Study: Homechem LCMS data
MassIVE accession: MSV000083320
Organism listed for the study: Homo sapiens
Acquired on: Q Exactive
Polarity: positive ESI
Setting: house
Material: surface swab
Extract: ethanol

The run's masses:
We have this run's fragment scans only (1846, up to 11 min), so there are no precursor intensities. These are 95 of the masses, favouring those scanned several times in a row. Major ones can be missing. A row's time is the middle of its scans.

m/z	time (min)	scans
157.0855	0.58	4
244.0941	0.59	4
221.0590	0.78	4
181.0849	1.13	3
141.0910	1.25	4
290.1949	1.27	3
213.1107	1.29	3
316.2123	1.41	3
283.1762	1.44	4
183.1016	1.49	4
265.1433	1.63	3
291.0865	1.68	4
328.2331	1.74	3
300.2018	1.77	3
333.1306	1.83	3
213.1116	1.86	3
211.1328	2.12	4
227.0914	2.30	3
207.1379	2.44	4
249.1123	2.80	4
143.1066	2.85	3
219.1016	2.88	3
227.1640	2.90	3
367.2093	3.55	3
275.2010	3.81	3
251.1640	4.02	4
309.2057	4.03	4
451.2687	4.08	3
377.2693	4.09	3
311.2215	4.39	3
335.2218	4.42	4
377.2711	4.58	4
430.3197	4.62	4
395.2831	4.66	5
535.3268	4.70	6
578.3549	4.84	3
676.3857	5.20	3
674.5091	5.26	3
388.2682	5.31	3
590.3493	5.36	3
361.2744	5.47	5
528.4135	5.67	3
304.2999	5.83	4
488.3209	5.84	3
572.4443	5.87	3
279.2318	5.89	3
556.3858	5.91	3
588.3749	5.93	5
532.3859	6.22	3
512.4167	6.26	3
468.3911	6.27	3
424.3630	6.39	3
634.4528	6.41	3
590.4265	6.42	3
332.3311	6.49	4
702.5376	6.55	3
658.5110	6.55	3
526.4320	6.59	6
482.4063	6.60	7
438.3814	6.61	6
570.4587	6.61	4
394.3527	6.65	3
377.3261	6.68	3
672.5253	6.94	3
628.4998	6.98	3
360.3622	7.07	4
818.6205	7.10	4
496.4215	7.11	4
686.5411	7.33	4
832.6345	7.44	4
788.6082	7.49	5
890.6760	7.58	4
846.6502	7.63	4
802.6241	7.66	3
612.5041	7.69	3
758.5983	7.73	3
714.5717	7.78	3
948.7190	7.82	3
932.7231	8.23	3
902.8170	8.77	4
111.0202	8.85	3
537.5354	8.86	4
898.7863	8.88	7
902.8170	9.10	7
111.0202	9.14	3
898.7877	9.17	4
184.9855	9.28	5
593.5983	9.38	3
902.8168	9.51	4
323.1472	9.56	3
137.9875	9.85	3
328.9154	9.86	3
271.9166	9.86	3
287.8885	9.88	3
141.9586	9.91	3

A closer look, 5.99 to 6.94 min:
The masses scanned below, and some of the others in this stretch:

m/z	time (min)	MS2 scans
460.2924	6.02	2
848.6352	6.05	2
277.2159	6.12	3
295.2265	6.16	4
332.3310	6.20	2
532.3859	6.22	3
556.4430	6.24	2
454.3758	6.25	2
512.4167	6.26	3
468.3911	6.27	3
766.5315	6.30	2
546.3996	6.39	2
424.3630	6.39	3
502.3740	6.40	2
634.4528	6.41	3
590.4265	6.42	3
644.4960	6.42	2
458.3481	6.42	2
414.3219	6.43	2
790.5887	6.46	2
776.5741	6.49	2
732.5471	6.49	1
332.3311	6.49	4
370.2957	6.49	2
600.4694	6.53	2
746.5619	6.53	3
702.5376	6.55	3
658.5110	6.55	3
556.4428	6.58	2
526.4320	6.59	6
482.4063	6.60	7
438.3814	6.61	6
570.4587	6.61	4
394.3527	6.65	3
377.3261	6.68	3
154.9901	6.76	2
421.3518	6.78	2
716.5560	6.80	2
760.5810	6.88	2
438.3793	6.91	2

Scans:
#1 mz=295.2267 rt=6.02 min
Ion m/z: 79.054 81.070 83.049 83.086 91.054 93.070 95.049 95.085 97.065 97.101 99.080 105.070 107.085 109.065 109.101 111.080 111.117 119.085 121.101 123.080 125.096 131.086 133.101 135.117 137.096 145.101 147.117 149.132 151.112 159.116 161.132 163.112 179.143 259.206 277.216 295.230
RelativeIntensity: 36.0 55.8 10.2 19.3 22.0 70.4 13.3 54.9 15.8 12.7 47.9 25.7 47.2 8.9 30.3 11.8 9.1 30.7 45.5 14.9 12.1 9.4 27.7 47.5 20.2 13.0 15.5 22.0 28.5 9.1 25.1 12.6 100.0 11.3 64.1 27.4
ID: Likely formula C18H30O3 ([M+H]+, ion C18H31O3+).
Peaks: m/z 79.054 C6H7+ | m/z 81.070 C6H9+ | m/z 83.049 C5H7O+ | m/z 83.086 C6H11+ | m/z 91.054 C7H7+ | m/z 93.070 C7H9+ | m/z 95.049 C6H7O+ | m/z 95.085 C7H11+ | m/z 97.065 C6H9O+ loss of C12H22O2 | m/z 97.101 C7H13+ loss of C11H18O3 | m/z 99.080 C6H11O+ loss of C12H20O2 | m/z 105.070 C8H9+ loss of C10H22O3 | m/z 107.085 C8H11+ loss of C10H20O3 | m/z 109.065 C7H9O+ loss of C11H22O2 | m/z 109.101 C8H13+ loss of C10H18O3 | m/z 111.080 C7H11O+ loss of C11H20O2 | m/z 111.117 C8H15+ loss of C10H16O3 | m/z 119.085 C9H11+ loss of C9H20O3 | m/z 121.101 C9H13+ loss of C9H18O3 | m/z 123.080 C8H11O+ loss of C10H20O2 | m/z 125.096 C8H13O+ loss of C10H18O2 | m/z 131.086 C10H11+ | m/z 133.101 C10H13+ loss of C8H18O3 | m/z 135.117 C10H15+ loss of C8H16O3 | m/z 137.096 C9H13O+ loss of C9H18O2 | m/z 145.101 C11H13+ | m/z 147.117 C11H15+ loss of C7H16O3 | m/z 149.132 C11H17+ loss of C7H14O3 | m/z 151.112 C10H15O+ loss of C8H16O2 | m/z 159.116 C12H15+ | m/z 161.132 C12H17+ loss of C6H14O3 | m/z 163.112 C11H15O+ loss of C7H16O2 | m/z 179.143 C12H19O+ loss of C6H12O2 | m/z 259.206 C18H27O+ loss of 2 H2O | m/z 277.216 C18H29O2+ loss of H2O | m/z 295.230 C18H31O3+ precursor

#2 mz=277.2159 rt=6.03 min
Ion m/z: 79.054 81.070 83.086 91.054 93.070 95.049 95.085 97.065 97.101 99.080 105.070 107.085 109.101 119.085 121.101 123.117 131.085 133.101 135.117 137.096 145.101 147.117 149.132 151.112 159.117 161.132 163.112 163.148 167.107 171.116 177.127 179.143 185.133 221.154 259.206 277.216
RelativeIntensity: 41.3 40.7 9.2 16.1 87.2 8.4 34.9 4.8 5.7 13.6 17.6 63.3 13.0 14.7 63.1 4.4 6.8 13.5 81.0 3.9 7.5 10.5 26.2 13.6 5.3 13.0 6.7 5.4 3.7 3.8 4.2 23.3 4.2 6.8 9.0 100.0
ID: Ion formula C18H29O2+; adduct and structure open.
Peaks: m/z 79.054 C6H7+ loss of C12H22O2 | m/z 81.070 C6H9+ loss of C12H20O2 | m/z 83.086 C6H11+ loss of C12H18O2 | m/z 91.054 C7H7+ loss of C11H22O2 | m/z 93.070 C7H9+ loss of C11H20O2 | m/z 95.049 C6H7O+ loss of C12H22O | m/z 95.085 C7H11+ loss of C11H18O2 | m/z 97.065 C6H9O+ loss of C12H20O | m/z 97.101 C7H13+ loss of C11H16O2 | m/z 99.080 C6H11O+ loss of C12H18O | m/z 105.070 C8H9+ loss of C10H20O2 | m/z 107.085 C8H11+ loss of C10H18O2 | m/z 109.101 C8H13+ loss of C10H16O2 | m/z 119.085 C9H11+ loss of C9H18O2 | m/z 121.101 C9H13+ loss of C9H16O2 | m/z 123.117 C9H15+ loss of C9H14O2 | m/z 131.085 C10H11+ loss of C8H18O2 | m/z 133.101 C10H13+ loss of C8H16O2 | m/z 135.117 C10H15+ loss of C8H14O2 | m/z 137.096 C9H13O+ loss of C9H16O | m/z 145.101 C11H13+ loss of C7H16O2 | m/z 147.117 C11H15+ loss of C7H14O2 | m/z 149.132 C11H17+ loss of C7H12O2 | m/z 151.112 C10H15O+ loss of C8H14O | m/z 159.117 C12H15+ loss of C6H14O2 | m/z 161.132 C12H17+ loss of C6H12O2 | m/z 163.112 C11H15O+ loss of C7H14O | m/z 163.148 C12H19+ loss of C6H10O2 | m/z 167.107 C10H15O2+ loss of C8H14 | m/z 177.127 C12H17O+ loss of C6H12O | m/z 179.143 C12H19O+ loss of C6H10O | m/z 221.154 C14H21O2+ loss of C4H8 | m/z 259.206 C18H27O+ loss of H2O | m/z 277.216 C18H29O2+ precursor

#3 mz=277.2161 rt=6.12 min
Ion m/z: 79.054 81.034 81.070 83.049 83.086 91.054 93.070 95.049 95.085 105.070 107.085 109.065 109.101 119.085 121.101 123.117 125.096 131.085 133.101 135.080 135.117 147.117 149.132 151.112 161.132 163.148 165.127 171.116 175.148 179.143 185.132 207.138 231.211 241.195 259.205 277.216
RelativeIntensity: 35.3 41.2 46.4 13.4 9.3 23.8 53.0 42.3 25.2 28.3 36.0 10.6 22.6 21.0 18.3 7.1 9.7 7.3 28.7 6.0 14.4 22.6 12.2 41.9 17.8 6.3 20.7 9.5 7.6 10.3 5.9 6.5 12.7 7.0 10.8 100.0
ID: Ion formula C18H29O2+; adduct and structure open.
Peaks: m/z 79.054 C6H7+ loss of C12H22O2 | m/z 81.034 C5H5O+ loss of C13H24O | m/z 81.070 C6H9+ loss of C12H20O2 | m/z 83.049 C5H7O+ loss of C13H22O | m/z 83.086 C6H11+ loss of C12H18O2 | m/z 91.054 C7H7+ loss of C11H22O2 | m/z 93.070 C7H9+ loss of C11H20O2 | m/z 95.049 C6H7O+ loss of C12H22O | m/z 95.085 C7H11+ loss of C11H18O2 | m/z 105.070 C8H9+ loss of C10H20O2 | m/z 107.085 C8H11+ loss of C10H18O2 | m/z 109.065 C7H9O+ loss of C11H20O | m/z 109.101 C8H13+ loss of C10H16O2 | m/z 119.085 C9H11+ loss of C9H18O2 | m/z 121.101 C9H13+ loss of C9H16O2 | m/z 123.117 C9H15+ loss of C9H14O2 | m/z 125.096 C8H13O+ loss of C10H16O | m/z 131.085 C10H11+ loss of C8H18O2 | m/z 133.101 C10H13+ loss of C8H16O2 | m/z 135.080 C9H11O+ loss of C9H18O | m/z 135.117 C10H15+ loss of C8H14O2 | m/z 147.117 C11H15+ loss of C7H14O2 | m/z 149.132 C11H17+ loss of C7H12O2 | m/z 151.112 C10H15O+ loss of C8H14O | m/z 161.132 C12H17+ loss of C6H12O2 | m/z 163.148 C12H19+ loss of C6H10O2 | m/z 165.127 C11H17O+ loss of C7H12O | m/z 175.148 C13H19+ loss of C5H10O2 | m/z 179.143 C12H19O+ loss of C6H10O | m/z 207.138 C13H19O2+ loss of C5H10 | m/z 231.211 C17H27+ loss of CH2O2 | m/z 241.195 C18H25+ loss of 2 H2O | m/z 259.205 C18H27O+ loss of H2O | m/z 277.216 C18H29O2+ precursor

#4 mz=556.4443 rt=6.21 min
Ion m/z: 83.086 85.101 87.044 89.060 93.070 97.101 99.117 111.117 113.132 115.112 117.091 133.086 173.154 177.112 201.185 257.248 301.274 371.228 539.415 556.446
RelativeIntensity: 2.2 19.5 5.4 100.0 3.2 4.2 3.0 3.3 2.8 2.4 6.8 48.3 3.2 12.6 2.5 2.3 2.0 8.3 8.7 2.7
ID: Ion formula C28H62NO9+; adduct and structure open. Likely class: Organooxygen compounds.
Peaks: m/z 85.101 C6H13+ | m/z 87.044 C4H7O2+ | m/z 89.060 C4H9O2+ | m/z 97.101 C7H13+ | m/z 117.091 C6H13O2+ | m/z 133.086 C6H13O3+ | m/z 177.112 C8H17O4+ | m/z 371.228 C16H35O9+ loss of C12H27N | m/z 539.415 C28H59O9+ loss of NH3 | m/z 556.446 C28H62NO9+ precursor

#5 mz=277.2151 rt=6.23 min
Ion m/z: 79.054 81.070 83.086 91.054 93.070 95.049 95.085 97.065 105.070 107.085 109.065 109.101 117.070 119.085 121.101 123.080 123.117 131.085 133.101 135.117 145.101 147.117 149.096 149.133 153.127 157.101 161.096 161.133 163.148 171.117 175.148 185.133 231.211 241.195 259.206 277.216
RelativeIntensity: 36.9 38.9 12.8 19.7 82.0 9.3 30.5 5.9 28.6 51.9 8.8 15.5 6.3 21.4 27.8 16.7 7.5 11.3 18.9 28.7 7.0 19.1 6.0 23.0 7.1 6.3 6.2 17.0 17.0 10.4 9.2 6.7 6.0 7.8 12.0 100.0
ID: Ion formula C18H29O2+; adduct and structure open.
Peaks: m/z 79.054 C6H7+ loss of C12H22O2 | m/z 81.070 C6H9+ loss of C12H20O2 | m/z 83.086 C6H11+ loss of C12H18O2 | m/z 91.054 C7H7+ loss of C11H22O2 | m/z 93.070 C7H9+ loss of C11H20O2 | m/z 95.049 C6H7O+ loss of C12H22O | m/z 95.085 C7H11+ loss of C11H18O2 | m/z 97.065 C6H9O+ loss of C12H20O | m/z 105.070 C8H9+ loss of C10H20O2 | m/z 107.085 C8H11+ loss of C10H18O2 | m/z 109.065 C7H9O+ loss of C11H20O | m/z 109.101 C8H13+ loss of C10H16O2 | m/z 117.070 C9H9+ loss of C9H20O2 | m/z 119.085 C9H11+ loss of C9H18O2 | m/z 121.101 C9H13+ loss of C9H16O2 | m/z 123.080 C8H11O+ loss of C10H18O | m/z 123.117 C9H15+ loss of C9H14O2 | m/z 131.085 C10H11+ loss of C8H18O2 | m/z 133.101 C10H13+ loss of C8H16O2 | m/z 135.117 C10H15+ loss of C8H14O2 | m/z 145.101 C11H13+ loss of C7H16O2 | m/z 147.117 C11H15+ loss of C7H14O2 | m/z 149.096 C10H13O+ loss of C8H16O | m/z 149.133 C11H17+ loss of C7H12O2 | m/z 153.127 C10H17O+ loss of C8H12O | m/z 161.096 C11H13O+ loss of C7H16O | m/z 161.133 C12H17+ loss of C6H12O2 | m/z 163.148 C12H19+ loss of C6H10O2 | m/z 175.148 C13H19+ loss of C5H10O2 | m/z 231.211 C17H27+ loss of CH2O2 | m/z 241.195 C18H25+ loss of 2 H2O | m/z 259.206 C18H27O+ loss of H2O | m/z 277.216 C18H29O2+ precursor

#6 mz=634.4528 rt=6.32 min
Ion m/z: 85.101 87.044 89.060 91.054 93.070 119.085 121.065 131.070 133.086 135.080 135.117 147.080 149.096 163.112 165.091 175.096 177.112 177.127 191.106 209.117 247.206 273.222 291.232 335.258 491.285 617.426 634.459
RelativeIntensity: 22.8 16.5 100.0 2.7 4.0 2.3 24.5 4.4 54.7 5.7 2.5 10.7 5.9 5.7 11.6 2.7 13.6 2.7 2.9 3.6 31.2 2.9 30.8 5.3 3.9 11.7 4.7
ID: Neutral formula C33H60O10 ([M+NH4]+); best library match Nonoxynol-9, SMILES CCCCCCCCCc1ccc(OCCOCCOCCOCCOCCOCCOCCOCCOCCO)cc1.
Peaks: m/z 85.101 C6H13+ | m/z 87.044 C4H7O2+ | m/z 89.060 C4H9O2+ | m/z 91.054 C7H7+ benzyl/tropylium | m/z 93.070 C7H9+ | m/z 119.085 C9H11+ | m/z 121.065 C8H9O+ | m/z 131.070 C6H11O3+ | m/z 133.086 C6H13O3+ | m/z 135.080 C9H11O+ | m/z 147.080 C10H11O+ | m/z 149.096 C10H13O+ | m/z 163.112 C11H15O+ | m/z 165.091 C10H13O2+ | m/z 175.096 C8H15O4+ | m/z 177.112 C8H17O4+ | m/z 191.106 C12H15O2+ | m/z 209.117 C12H17O3+ | m/z 247.206 C17H27O+ | m/z 273.222 C19H29O+ | m/z 291.232 C19H31O2+ | m/z 335.258 C21H35O3+ | m/z 491.285 C24H43O10+ loss of C9H21N | m/z 617.426 C33H61O10+ loss of NH3 | m/z 634.459 C33H64NO10+ precursor

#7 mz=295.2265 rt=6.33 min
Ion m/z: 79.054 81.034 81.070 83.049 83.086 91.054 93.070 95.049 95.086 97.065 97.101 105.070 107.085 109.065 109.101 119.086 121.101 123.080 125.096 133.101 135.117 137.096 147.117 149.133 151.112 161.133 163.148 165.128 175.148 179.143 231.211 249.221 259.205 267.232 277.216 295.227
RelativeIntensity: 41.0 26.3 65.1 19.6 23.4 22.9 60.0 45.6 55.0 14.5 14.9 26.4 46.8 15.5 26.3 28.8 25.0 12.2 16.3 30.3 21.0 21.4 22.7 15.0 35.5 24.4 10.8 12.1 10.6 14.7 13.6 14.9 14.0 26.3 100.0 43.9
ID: Ion formula C18H31O3+; adduct and structure open.
Peaks: m/z 79.054 C6H7+ | m/z 81.034 C5H5O+ | m/z 81.070 C6H9+ | m/z 83.049 C5H7O+ | m/z 83.086 C6H11+ | m/z 91.054 C7H7+ | m/z 93.070 C7H9+ | m/z 95.049 C6H7O+ | m/z 95.086 C7H11+ | m/z 97.065 C6H9O+ loss of C12H22O2 | m/z 97.101 C7H13+ loss of C11H18O3 | m/z 105.070 C8H9+ loss of C10H22O3 | m/z 107.085 C8H11+ loss of C10H20O3 | m/z 109.065 C7H9O+ loss of C11H22O2 | m/z 109.101 C8H13+ loss of C10H18O3 | m/z 119.086 C9H11+ loss of C9H20O3 | m/z 121.101 C9H13+ loss of C9H18O3 | m/z 123.080 C8H11O+ loss of C10H20O2 | m/z 125.096 C8H13O+ loss of C10H18O2 | m/z 133.101 C10H13+ loss of C8H18O3 | m/z 135.117 C10H15+ loss of C8H16O3 | m/z 137.096 C9H13O+ loss of C9H18O2 | m/z 147.117 C11H15+ loss of C7H16O3 | m/z 149.133 C11H17+ loss of C7H14O3 | m/z 151.112 C10H15O+ loss of C8H16O2 | m/z 161.133 C12H17+ loss of C6H14O3 | m/z 163.148 C12H19+ loss of C6H12O3 | m/z 165.128 C11H17O+ loss of C7H14O2 | m/z 175.148 C13H19+ loss of C5H12O3 | m/z 179.143 C12H19O+ loss of C6H12O2 | m/z 231.211 C17H27+ loss of CH2O2 + H2O | m/z 249.221 C17H29O+ loss of CH2O2 | m/z 259.205 C18H27O+ loss of 2 H2O | m/z 267.232 C17H31O2+ loss of CO | m/z 277.216 C18H29O2+ loss of H2O | m/z 295.227 C18H31O3+ precursor

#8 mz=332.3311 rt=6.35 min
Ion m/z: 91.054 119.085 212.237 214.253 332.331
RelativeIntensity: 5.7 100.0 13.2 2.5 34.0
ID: Ion formula C23H42N+; adduct and structure open.
Peaks: m/z 91.054 C7H7+ | m/z 119.085 C9H11+ | m/z 212.237 C14H30N+ loss of C9H12 | m/z 332.331 C23H42N+ precursor

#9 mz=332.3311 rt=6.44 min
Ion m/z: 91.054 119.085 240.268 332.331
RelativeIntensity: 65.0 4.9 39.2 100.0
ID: Benzyl-dimethyl-tetradecylammonium, CCCCCCCCCCCCCC[N+](C)(C)Cc1ccccc1 or a close isomer (C23H42N, [M]+). Likely class: Benzene and substituted derivatives.
Peaks: m/z 91.054 C7H7+ | m/z 119.085 C9H11+ | m/z 240.268 C16H34N+ loss of C7H8 | m/z 332.331 C23H42N+ precursor

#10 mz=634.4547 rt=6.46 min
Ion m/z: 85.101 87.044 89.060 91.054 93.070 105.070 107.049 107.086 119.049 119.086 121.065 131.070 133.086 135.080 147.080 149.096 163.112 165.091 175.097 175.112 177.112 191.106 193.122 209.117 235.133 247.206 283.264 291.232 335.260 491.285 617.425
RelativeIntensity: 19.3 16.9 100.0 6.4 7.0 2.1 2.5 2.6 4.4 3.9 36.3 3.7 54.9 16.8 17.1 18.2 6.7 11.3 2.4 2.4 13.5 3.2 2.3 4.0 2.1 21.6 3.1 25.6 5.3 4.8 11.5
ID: C33H60O10, seen as [M+NH4]+. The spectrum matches Nonoxynol-9, CCCCCCCCCc1ccc(OCCOCCOCCOCCOCCOCCOCCOCCOCCO)cc1 (MSI level 2). Class: Benzenoids / Phenol ethers.
Peaks: m/z 85.101 C6H13+ | m/z 87.044 C4H7O2+ | m/z 89.060 C4H9O2+ | m/z 91.054 C7H7+ benzyl/tropylium | m/z 93.070 C7H9+ | m/z 119.049 C8H7O+ | m/z 119.086 C9H11+ | m/z 121.065 C8H9O+ | m/z 131.070 C6H11O3+ | m/z 133.086 C6H13O3+ | m/z 135.080 C9H11O+ | m/z 147.080 C10H11O+ | m/z 149.096 C10H13O+ | m/z 163.112 C11H15O+ | m/z 165.091 C10H13O2+ | m/z 175.097 C8H15O4+ | m/z 177.112 C8H17O4+ | m/z 191.106 C12H15O2+ | m/z 193.122 C12H17O2+ | m/z 209.117 C12H17O3+ | m/z 247.206 C17H27O+ | m/z 291.232 C19H31O2+ | m/z 491.285 C24H43O10+ loss of C9H21N | m/z 617.425 C33H61O10+ loss of NH3

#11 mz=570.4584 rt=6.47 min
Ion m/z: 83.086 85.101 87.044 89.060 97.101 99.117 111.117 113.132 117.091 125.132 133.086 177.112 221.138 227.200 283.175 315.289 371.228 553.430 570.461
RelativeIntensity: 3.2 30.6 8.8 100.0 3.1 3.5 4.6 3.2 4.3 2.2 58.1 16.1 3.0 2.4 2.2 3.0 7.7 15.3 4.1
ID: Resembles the [M+NH4]+ spectrum of Polidocanol (CCCCCCCCCCCCOCCOCCOCCOCCOCCOCCOCCOCCOCCO, m/z 600.4681); the precursor differs by -CH2O. (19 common, 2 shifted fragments) Likely C29H60O9, observed as [M+NH4]+. The link is tentative.
Peaks: m/z 83.086 C6H11+ | m/z 85.101 C6H13+ | m/z 87.044 C4H7O2+ | m/z 89.060 C4H9O2+ | m/z 97.101 C7H13+ | m/z 99.117 C7H15+ | m/z 111.117 C8H15+ | m/z 113.132 C8H17+ | m/z 117.091 C6H13O2+ | m/z 125.132 C9H17+ | m/z 133.086 C6H13O3+ | m/z 177.112 C8H17O4+ | m/z 221.138 C10H21O5+ | m/z 283.175 C12H27O7+ | m/z 371.228 C16H35O9+ loss of C13H29N | m/z 553.430 C29H61O9+ loss of NH3 | m/z 570.461 C29H64NO9+ precursor

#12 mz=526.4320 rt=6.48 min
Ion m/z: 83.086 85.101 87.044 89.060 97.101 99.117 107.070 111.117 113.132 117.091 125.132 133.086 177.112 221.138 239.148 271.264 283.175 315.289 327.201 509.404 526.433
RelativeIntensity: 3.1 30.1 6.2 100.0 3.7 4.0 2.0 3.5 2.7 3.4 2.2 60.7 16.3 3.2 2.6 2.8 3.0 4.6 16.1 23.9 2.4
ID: Likely formula C27H56O8 ([M+NH4]+, ion C27H60NO8+).
Candidates for C27H56O8 [M+NH4]+, with the chance of each: CCCCCCCCCCCCCOCCOCCOCCOCCOCCOCCOCCO: 19% | CCCCCCCCCCCC(C)OCCOCCOCCOCCOCCOCCOCCO (in silico): 10% | none of these: 71%
Peaks: m/z 85.101 C6H13+ | m/z 87.044 C4H7O2+ | m/z 99.117 C7H15+ | m/z 327.201 C14H31O8+ loss of C13H29N | m/z 509.404 C27H57O8+ loss of NH3 | m/z 526.433 C27H60NO8+ precursor

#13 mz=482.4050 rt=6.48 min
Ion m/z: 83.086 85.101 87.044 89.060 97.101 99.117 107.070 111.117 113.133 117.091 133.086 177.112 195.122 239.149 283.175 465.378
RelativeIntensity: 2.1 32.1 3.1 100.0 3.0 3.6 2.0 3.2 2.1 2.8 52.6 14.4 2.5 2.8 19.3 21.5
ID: Likely formula C25H52O7 ([M+NH4]+, ion C25H56NO7+). Likely class: Organooxygen compounds.
Peaks: m/z 85.101 C6H13+ | m/z 283.175 C12H27O7+ loss of C13H29N | m/z 465.378 C25H53O7+ loss of NH3

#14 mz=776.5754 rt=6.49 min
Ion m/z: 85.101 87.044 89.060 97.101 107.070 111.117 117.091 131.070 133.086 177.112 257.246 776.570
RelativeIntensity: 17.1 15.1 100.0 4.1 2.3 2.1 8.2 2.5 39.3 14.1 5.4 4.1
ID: Likely formula C38H78O14 ([M+NH4]+, ion C38H82NO14+). Likely class: Organooxygen compounds.
Peaks: m/z 85.101 C6H13+ | m/z 87.044 C4H7O2+ | m/z 89.060 C4H9O2+ | m/z 97.101 C7H13+ | m/z 117.091 C6H13O2+ | m/z 133.086 C6H13O3+ | m/z 177.112 C8H17O4+ | m/z 257.246 C16H33O2+ | m/z 776.570 C38H82NO14+ precursor

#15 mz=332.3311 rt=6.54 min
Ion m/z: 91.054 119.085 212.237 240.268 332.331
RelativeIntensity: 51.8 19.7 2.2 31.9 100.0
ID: Benzyl-dimethyl-tetradecylammonium, CCCCCCCCCCCCCC[N+](C)(C)Cc1ccccc1 or a close isomer (C23H42N, [M]+).
Peaks: m/z 91.054 C7H7+ | m/z 119.085 C9H11+ | m/z 212.237 C14H30N+ loss of C9H12 | m/z 240.268 C16H34N+ loss of C7H8 | m/z 332.331 C23H42N+ precursor

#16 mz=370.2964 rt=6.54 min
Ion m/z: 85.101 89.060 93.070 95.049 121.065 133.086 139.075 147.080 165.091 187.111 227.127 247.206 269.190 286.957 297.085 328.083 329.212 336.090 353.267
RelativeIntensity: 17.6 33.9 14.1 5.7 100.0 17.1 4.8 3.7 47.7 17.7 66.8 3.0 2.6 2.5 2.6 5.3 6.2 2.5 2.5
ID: Likely formula C21H36O4 ([M+NH4]+, ion C21H40NO4+). Likely class: Phenol ethers.
Candidates for C21H36O4 [M+NH4]+, with the chance of each: CCCCCCC(C)(C)c1ccc(OCCOCCOCCO)cc1: 29% | none of these: 71%
Peaks: m/z 85.101 C6H13+ | m/z 93.070 C7H9+ | m/z 95.049 C6H7O+ | m/z 121.065 C8H9O+ | m/z 139.075 C8H11O2+ | m/z 165.091 C10H13O2+ | m/z 187.111 C13H15O+ | m/z 227.127 C12H19O4+ loss of C9H21N

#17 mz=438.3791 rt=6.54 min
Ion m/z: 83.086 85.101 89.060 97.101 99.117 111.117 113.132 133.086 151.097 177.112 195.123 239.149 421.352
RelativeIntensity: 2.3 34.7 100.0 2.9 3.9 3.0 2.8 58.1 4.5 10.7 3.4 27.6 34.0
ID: Likely formula C23H48O6 ([M+NH4]+, ion C23H52NO6+).
Peaks: m/z 85.101 C6H13+ | m/z 151.097 C6H15O4+ | m/z 239.149 C10H23O6+ loss of C13H29N | m/z 421.352 C23H49O6+ loss of NH3

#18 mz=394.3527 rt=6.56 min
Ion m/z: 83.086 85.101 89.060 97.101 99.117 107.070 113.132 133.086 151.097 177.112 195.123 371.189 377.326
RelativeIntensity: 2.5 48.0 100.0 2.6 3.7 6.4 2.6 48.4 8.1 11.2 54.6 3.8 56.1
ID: Likely formula C21H44O5 ([M+NH4]+, ion C21H48NO5+). Likely class: Organooxygen compounds.
Candidates for C21H44O5 [M+NH4]+, with the chance of each: 2-[2-[2-(2-tridecoxyethoxy)ethoxy]ethoxy]ethanol, CCCCCCCCCCCCCOCCOCCOCCOCCO: 39% | 2-[2-[2-[2-(11-methyldodecoxy)ethoxy]ethoxy]ethoxy]ethanol, CC(C)CCCCCCCCCCOCCOCCOCCOCCO: 11% | CCCCCCCCCC(C)CCOCCOCCOCCOCCO (in silico): 3% | none of these: 47%
Peaks: m/z 85.101 C6H13+ | m/z 107.070 C4H11O3+ | m/z 151.097 C6H15O4+ | m/z 195.123 C8H19O5+ loss of C13H29N | m/z 377.326 C21H45O5+ loss of NH3

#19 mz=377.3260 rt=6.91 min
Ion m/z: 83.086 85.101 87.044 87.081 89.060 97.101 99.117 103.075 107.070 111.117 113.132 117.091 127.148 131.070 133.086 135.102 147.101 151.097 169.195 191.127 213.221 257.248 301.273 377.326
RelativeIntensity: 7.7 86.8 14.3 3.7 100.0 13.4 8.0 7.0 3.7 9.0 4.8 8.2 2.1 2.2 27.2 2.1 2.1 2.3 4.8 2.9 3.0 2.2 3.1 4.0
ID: This mass peaks at the same time as that of scan 18, and the two masses fit one molecule, C21H44O5, as [M+NH4]+ there and [M+H]+ here. So this ion is probably C21H45O5+.
Peaks: m/z 83.086 C6H11+ | m/z 85.101 C6H13+ | m/z 87.044 C4H7O2+ | m/z 87.081 C5H11O+ | m/z 97.101 C7H13+ | m/z 99.117 C7H15+ | m/z 103.075 C5H11O2+ | m/z 111.117 C8H15+ | m/z 113.132 C8H17+ | m/z 117.091 C6H13O2+ | m/z 127.148 C9H19+ | m/z 147.101 C7H15O3+ | m/z 151.097 C6H15O4+ | m/z 169.195 C12H25+ | m/z 377.326 C21H45O5+ precursor

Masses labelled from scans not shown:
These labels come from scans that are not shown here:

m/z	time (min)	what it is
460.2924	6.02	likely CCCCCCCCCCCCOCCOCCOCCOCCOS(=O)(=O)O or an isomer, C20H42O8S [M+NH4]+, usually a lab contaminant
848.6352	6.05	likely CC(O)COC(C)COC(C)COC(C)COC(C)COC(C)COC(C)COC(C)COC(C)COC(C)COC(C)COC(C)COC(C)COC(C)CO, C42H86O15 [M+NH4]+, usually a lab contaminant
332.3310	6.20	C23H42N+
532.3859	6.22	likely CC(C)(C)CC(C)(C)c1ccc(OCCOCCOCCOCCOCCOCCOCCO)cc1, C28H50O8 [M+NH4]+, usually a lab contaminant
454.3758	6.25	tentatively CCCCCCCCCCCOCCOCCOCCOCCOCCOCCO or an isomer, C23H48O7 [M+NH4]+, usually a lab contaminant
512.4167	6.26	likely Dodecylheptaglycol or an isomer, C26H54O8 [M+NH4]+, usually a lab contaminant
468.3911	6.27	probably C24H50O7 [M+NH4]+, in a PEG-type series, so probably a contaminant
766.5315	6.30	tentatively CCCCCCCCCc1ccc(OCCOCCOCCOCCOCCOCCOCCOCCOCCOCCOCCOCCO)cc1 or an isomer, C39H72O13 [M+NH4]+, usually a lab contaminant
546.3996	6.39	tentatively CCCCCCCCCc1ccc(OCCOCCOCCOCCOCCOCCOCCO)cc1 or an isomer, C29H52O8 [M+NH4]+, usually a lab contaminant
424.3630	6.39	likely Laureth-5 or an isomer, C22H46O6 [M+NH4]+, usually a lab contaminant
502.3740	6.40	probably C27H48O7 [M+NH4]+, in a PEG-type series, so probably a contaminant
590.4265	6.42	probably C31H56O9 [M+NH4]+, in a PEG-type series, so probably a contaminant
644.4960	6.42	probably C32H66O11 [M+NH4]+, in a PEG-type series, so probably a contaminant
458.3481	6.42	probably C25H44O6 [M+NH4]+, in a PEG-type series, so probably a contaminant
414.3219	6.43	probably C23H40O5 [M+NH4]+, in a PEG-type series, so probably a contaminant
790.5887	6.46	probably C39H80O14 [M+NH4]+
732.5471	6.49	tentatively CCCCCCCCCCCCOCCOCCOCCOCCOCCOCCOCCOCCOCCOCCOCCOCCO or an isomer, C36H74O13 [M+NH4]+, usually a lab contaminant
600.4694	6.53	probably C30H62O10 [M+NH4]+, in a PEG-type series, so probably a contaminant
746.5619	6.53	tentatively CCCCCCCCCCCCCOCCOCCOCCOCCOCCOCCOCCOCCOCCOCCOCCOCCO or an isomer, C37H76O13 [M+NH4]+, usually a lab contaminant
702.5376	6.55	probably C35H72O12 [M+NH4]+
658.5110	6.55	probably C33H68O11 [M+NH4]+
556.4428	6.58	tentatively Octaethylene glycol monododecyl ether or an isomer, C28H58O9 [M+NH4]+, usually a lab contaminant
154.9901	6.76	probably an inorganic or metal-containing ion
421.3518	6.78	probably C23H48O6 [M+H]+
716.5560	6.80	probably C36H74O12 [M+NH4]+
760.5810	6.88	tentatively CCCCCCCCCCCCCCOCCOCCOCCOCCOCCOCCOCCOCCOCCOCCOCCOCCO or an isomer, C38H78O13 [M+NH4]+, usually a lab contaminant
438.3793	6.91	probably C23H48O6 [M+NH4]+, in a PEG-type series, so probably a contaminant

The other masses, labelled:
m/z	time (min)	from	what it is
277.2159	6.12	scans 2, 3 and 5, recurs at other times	C18H29O2+ (perhaps background, or a peak's tail)
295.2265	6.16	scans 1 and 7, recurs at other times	probably C18H30O3 [M+H]+ (perhaps background, or a peak's tail)
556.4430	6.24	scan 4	C28H62NO9+, in a PEG-type series, so probably a contaminant
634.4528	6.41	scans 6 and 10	putatively Nonoxynol-9, C33H60O10 [M+NH4]+, usually a lab contaminant
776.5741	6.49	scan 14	probably C38H78O14 [M+NH4]+, in a PEG-type series, so probably a contaminant
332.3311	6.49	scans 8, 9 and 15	Benzyl-dimethyl-tetradecylammonium or an isomer, C23H42N [M]+, usually a lab contaminant
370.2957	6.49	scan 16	probably C21H36O4 [M+NH4]+, in a PEG-type series, so probably a contaminant
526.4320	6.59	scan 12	probably C27H56O8 [M+NH4]+, in a PEG-type series, so probably a contaminant
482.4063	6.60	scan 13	probably C25H52O7 [M+NH4]+, in a PEG-type series, so probably a contaminant
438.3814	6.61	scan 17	probably C23H48O6 [M+NH4]+, in a PEG-type series, so probably a contaminant
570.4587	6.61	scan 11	probably C29H60O9 [M+NH4]+, in a PEG-type series, so probably a contaminant
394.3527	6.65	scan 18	probably C21H44O5 [M+NH4]+, in a PEG-type series, so probably a contaminant
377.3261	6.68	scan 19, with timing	probably [M+H]+ of the molecule that gives 394.3527 (C21H44O5), in a PEG-type series, so probably a contaminant

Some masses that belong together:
- At 6.65 min, 2 masses probably come from one molecule, C21H44O5, in a PEG-type series, so probably a contaminant: 394.3527 [M+NH4]+ and 377.3261 [M+H]+.